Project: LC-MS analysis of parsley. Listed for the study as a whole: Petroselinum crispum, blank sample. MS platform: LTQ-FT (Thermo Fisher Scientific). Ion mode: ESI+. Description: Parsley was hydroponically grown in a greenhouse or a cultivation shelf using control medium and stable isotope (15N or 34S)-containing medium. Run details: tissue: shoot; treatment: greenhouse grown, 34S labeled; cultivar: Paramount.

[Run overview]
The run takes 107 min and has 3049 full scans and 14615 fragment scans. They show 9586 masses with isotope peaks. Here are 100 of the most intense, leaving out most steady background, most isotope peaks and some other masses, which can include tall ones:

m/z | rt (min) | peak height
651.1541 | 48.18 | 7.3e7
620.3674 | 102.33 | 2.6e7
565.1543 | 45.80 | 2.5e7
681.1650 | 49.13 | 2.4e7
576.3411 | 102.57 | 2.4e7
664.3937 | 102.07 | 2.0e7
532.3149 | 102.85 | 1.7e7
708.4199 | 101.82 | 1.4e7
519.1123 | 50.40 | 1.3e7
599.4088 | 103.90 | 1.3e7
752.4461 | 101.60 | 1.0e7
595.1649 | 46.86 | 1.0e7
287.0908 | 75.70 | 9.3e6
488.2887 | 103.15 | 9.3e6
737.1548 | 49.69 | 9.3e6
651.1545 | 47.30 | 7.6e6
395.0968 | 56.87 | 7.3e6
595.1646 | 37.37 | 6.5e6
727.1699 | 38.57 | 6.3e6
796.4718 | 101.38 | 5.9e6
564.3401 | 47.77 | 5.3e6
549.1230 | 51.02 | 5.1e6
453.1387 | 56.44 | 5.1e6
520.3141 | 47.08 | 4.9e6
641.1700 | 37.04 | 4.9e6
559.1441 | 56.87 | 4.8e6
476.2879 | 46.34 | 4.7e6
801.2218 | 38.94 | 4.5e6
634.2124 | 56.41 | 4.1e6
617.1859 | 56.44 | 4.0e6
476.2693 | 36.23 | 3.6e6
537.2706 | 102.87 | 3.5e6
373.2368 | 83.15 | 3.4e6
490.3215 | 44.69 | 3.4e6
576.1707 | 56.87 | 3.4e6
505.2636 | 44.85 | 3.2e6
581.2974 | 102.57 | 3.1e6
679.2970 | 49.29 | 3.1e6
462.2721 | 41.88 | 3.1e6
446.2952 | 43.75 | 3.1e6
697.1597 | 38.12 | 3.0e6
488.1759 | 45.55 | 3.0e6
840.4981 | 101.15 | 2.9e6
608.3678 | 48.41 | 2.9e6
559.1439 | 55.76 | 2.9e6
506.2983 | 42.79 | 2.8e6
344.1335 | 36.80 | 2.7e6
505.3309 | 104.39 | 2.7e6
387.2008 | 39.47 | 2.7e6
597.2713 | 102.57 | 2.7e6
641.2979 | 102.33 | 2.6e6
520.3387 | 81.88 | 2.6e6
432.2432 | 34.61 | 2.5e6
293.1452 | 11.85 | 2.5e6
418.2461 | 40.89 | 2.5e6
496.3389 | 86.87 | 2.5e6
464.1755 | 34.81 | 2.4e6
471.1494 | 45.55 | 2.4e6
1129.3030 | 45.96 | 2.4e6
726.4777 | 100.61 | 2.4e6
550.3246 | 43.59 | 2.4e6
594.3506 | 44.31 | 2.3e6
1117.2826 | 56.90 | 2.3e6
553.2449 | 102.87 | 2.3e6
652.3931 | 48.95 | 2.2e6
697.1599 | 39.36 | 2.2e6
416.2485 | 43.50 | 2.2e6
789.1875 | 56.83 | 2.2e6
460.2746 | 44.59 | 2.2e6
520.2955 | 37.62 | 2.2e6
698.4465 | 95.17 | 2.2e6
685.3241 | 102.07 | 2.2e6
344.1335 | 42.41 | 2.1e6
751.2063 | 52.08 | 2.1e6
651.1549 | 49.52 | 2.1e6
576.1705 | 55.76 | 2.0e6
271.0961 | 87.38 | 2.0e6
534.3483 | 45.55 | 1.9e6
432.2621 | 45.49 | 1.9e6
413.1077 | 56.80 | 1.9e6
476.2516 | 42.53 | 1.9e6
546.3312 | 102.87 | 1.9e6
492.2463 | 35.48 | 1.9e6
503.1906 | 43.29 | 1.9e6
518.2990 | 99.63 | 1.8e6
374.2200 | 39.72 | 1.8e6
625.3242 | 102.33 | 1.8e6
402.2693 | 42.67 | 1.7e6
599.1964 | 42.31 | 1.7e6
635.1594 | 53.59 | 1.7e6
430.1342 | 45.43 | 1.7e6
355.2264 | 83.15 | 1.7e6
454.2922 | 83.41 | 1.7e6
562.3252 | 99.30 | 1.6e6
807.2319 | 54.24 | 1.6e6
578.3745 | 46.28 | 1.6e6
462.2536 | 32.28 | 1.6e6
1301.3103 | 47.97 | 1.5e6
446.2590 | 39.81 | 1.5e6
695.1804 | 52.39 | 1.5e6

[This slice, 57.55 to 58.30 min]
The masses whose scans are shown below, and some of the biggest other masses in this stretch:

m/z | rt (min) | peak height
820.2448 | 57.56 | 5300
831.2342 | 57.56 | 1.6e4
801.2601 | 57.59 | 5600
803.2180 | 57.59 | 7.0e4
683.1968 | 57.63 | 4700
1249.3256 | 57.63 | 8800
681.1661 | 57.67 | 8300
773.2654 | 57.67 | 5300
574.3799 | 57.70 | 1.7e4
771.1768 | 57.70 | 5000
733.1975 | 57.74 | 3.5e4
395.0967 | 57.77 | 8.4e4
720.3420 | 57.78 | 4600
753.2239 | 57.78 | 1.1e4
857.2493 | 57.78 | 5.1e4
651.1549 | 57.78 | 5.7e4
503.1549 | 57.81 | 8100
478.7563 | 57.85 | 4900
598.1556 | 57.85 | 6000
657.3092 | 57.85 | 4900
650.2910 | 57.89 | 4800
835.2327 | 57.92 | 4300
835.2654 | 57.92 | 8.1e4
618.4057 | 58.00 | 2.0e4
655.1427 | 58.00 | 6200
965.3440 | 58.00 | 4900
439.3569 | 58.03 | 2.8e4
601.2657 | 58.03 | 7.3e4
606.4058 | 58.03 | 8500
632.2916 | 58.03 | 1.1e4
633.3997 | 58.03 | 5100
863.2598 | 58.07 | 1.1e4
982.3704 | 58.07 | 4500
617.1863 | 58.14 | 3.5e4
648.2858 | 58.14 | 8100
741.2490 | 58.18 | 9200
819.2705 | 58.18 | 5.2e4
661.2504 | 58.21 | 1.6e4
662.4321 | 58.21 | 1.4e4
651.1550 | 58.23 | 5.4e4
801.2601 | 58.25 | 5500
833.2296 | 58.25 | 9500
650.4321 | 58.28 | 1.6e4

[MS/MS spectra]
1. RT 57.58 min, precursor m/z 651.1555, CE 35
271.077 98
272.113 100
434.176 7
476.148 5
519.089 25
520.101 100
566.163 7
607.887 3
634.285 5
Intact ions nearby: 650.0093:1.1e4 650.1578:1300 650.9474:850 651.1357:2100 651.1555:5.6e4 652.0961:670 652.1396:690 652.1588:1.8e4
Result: Ion formula C29H31O17+; adduct and structure open. A better scan would help confirm this.

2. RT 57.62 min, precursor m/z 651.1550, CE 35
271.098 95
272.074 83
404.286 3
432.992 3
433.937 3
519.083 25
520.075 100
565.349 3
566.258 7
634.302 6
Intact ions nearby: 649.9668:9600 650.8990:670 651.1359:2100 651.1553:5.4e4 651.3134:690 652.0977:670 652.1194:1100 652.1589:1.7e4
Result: Ion formula C29H31O17+; adduct and structure open. A better scan would help confirm this.

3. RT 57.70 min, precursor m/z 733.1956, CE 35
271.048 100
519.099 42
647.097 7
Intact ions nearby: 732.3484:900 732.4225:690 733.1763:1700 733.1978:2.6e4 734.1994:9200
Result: Tentative formulas, best first: C33H34N4NaO14+ 0.14.

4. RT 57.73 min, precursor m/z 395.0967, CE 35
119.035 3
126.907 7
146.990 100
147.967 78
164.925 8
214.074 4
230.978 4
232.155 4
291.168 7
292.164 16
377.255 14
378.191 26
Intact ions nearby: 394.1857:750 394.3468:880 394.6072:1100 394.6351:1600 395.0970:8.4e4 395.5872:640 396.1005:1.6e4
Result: Ion formula C18H19O10+; adduct and structure open. A better scan would help confirm this. Some main peaks are unassigned, so the spectrum may be mixed.

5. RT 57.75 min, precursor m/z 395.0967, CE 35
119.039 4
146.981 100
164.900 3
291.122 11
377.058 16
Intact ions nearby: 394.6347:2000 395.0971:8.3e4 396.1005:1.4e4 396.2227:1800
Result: Ion formula C18H19O10+; adduct and structure open. A better scan would help confirm this. Some main peaks are unassigned, so the spectrum may be mixed.

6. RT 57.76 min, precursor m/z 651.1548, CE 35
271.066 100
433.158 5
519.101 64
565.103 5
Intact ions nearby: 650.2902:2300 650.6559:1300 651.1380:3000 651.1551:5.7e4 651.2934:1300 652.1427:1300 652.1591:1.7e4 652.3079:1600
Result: Ion formula C29H31O17+; adduct and structure open. A better scan would help confirm this. Estimated probability 0.98.

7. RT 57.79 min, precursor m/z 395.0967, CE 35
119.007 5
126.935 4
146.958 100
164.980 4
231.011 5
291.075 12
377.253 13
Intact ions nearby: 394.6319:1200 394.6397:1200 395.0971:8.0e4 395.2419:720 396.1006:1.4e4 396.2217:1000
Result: Ion formula C18H19O10+; adduct and structure open. A better scan would help confirm this. Some main peaks are unassigned, so the spectrum may be mixed.

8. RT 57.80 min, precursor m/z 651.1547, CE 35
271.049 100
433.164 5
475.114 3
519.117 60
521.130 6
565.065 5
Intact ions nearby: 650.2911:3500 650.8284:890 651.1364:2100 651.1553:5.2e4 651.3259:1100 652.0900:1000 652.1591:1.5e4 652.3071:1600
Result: Ion formula C29H31O17+; adduct and structure open. A better scan would help confirm this. Some main peaks are unassigned, so the spectrum may be mixed.

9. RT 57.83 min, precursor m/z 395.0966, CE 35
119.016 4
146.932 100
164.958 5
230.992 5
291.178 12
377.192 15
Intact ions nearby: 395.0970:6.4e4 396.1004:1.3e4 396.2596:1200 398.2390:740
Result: Ion formula C18H19O10+; adduct and structure open. A better scan would help confirm this. Some main peaks are unassigned, so the spectrum may be mixed.

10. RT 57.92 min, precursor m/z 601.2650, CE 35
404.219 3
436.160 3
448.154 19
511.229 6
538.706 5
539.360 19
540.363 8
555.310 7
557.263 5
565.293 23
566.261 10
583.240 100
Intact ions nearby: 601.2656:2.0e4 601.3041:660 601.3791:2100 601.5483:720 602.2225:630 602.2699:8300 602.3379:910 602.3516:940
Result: Ion formula C33H37N4O7+; adduct and structure open. A better scan would help confirm this. Some main peaks are unassigned, so the spectrum may be mixed.

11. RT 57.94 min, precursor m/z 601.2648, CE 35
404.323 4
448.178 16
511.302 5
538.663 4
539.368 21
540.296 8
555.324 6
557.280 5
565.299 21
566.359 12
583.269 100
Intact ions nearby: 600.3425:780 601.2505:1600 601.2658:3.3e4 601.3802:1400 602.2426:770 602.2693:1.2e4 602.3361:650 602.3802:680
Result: Ion formula C33H37N4O7+; adduct and structure open. A better scan would help confirm this. Some main peaks are unassigned, so the spectrum may be mixed.

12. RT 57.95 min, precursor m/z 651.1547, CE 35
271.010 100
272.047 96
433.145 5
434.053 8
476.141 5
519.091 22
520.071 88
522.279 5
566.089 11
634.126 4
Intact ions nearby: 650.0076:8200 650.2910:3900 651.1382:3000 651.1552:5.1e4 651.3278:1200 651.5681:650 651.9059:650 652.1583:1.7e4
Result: Ion formula C29H31O17+; adduct and structure open. A better scan would help confirm this. Estimated probability 0.98.

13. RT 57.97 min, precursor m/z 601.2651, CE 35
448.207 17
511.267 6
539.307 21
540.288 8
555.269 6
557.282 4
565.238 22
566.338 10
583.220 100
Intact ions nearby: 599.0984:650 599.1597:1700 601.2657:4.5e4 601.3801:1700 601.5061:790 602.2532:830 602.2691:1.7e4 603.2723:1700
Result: Ion formula C33H37N4O7+; adduct and structure open. A better scan would help confirm this. Some main peaks are unassigned, so the spectrum may be mixed.

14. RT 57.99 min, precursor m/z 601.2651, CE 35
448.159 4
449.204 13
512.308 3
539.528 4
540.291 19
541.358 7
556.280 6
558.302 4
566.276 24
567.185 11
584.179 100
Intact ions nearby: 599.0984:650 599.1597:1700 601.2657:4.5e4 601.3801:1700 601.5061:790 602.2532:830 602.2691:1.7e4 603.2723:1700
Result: Ion formula C33H37N4O7+; adduct and structure open. A better scan would help confirm this. Some main peaks are unassigned, so the spectrum may be mixed.

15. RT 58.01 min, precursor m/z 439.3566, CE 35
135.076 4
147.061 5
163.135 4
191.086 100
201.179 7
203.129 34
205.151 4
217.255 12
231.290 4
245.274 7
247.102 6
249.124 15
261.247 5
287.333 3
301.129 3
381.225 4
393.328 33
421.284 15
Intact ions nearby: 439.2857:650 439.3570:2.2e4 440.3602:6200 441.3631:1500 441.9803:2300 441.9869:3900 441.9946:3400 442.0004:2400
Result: Ion formula probably C30H47O2+. A better scan would help confirm this. Some main peaks are unassigned, so the spectrum may be mixed.

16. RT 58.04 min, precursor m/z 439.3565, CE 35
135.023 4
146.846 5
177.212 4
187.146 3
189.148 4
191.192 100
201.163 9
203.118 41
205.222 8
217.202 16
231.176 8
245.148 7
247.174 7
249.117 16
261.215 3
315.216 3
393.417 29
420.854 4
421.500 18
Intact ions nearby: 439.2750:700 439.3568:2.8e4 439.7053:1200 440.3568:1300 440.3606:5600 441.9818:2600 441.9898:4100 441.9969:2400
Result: Ion formula probably C30H47O2+. A better scan would help confirm this. Some main peaks are unassigned, so the spectrum may be mixed.

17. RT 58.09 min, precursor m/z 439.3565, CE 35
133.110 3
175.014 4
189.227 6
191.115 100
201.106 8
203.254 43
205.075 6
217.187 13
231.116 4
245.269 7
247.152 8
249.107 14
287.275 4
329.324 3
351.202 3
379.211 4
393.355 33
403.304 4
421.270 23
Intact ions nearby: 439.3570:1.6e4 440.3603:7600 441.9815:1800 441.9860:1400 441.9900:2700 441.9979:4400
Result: Ion formula probably C30H47O2+. A better scan would help confirm this. Some main peaks are unassigned, so the spectrum may be mixed.

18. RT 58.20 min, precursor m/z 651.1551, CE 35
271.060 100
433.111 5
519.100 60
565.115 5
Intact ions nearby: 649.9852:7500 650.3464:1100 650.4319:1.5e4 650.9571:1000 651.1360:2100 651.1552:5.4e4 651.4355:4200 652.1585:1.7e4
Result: Ion formula C29H31O17+; adduct and structure open. A better scan would help confirm this. Estimated probability 0.98.

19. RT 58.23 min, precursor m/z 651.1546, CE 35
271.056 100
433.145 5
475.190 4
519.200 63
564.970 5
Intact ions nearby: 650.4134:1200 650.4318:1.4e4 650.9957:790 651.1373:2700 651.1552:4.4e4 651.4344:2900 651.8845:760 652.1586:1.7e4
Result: Ion formula C29H31O17+; adduct and structure open. A better scan would help confirm this.

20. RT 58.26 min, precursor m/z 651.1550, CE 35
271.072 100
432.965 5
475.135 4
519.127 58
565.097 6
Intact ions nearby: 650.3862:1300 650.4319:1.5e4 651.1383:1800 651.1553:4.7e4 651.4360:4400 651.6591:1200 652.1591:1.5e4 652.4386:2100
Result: Ion formula C29H31O17+; adduct and structure open. A better scan would help confirm this. Some main peaks are unassigned, so the spectrum may be mixed.

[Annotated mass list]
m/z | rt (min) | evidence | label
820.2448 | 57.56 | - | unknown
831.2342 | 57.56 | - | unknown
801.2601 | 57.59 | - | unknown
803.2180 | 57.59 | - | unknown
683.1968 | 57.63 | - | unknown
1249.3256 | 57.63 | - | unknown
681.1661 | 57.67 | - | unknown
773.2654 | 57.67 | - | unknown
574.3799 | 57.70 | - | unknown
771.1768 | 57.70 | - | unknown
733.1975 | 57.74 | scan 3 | unknown
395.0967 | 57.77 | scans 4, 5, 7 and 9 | probably C18H19O10+ (the spectrum may be mixed)
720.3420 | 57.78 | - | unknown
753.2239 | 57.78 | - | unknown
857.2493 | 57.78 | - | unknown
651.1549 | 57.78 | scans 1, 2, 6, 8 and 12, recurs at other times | probably C29H31O17+ (perhaps background, or a peak's tail)
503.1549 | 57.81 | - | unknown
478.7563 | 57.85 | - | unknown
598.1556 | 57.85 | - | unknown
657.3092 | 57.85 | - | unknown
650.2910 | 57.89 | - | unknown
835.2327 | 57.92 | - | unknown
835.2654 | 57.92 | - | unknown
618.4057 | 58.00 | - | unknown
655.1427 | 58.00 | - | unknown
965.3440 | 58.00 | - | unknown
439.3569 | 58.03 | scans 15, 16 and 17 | tentatively C30H47O2+ (the spectrum may be mixed)
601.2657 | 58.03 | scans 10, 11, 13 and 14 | probably C33H37N4O7+ (the spectrum may be mixed)
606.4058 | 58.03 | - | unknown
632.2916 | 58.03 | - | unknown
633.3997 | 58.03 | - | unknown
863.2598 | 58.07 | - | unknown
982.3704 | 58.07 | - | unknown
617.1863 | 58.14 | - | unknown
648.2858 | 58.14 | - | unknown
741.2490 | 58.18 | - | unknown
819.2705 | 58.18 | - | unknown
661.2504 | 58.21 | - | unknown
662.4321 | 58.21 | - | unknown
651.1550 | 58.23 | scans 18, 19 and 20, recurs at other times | probably C29H31O17+ (perhaps background, or a peak's tail)
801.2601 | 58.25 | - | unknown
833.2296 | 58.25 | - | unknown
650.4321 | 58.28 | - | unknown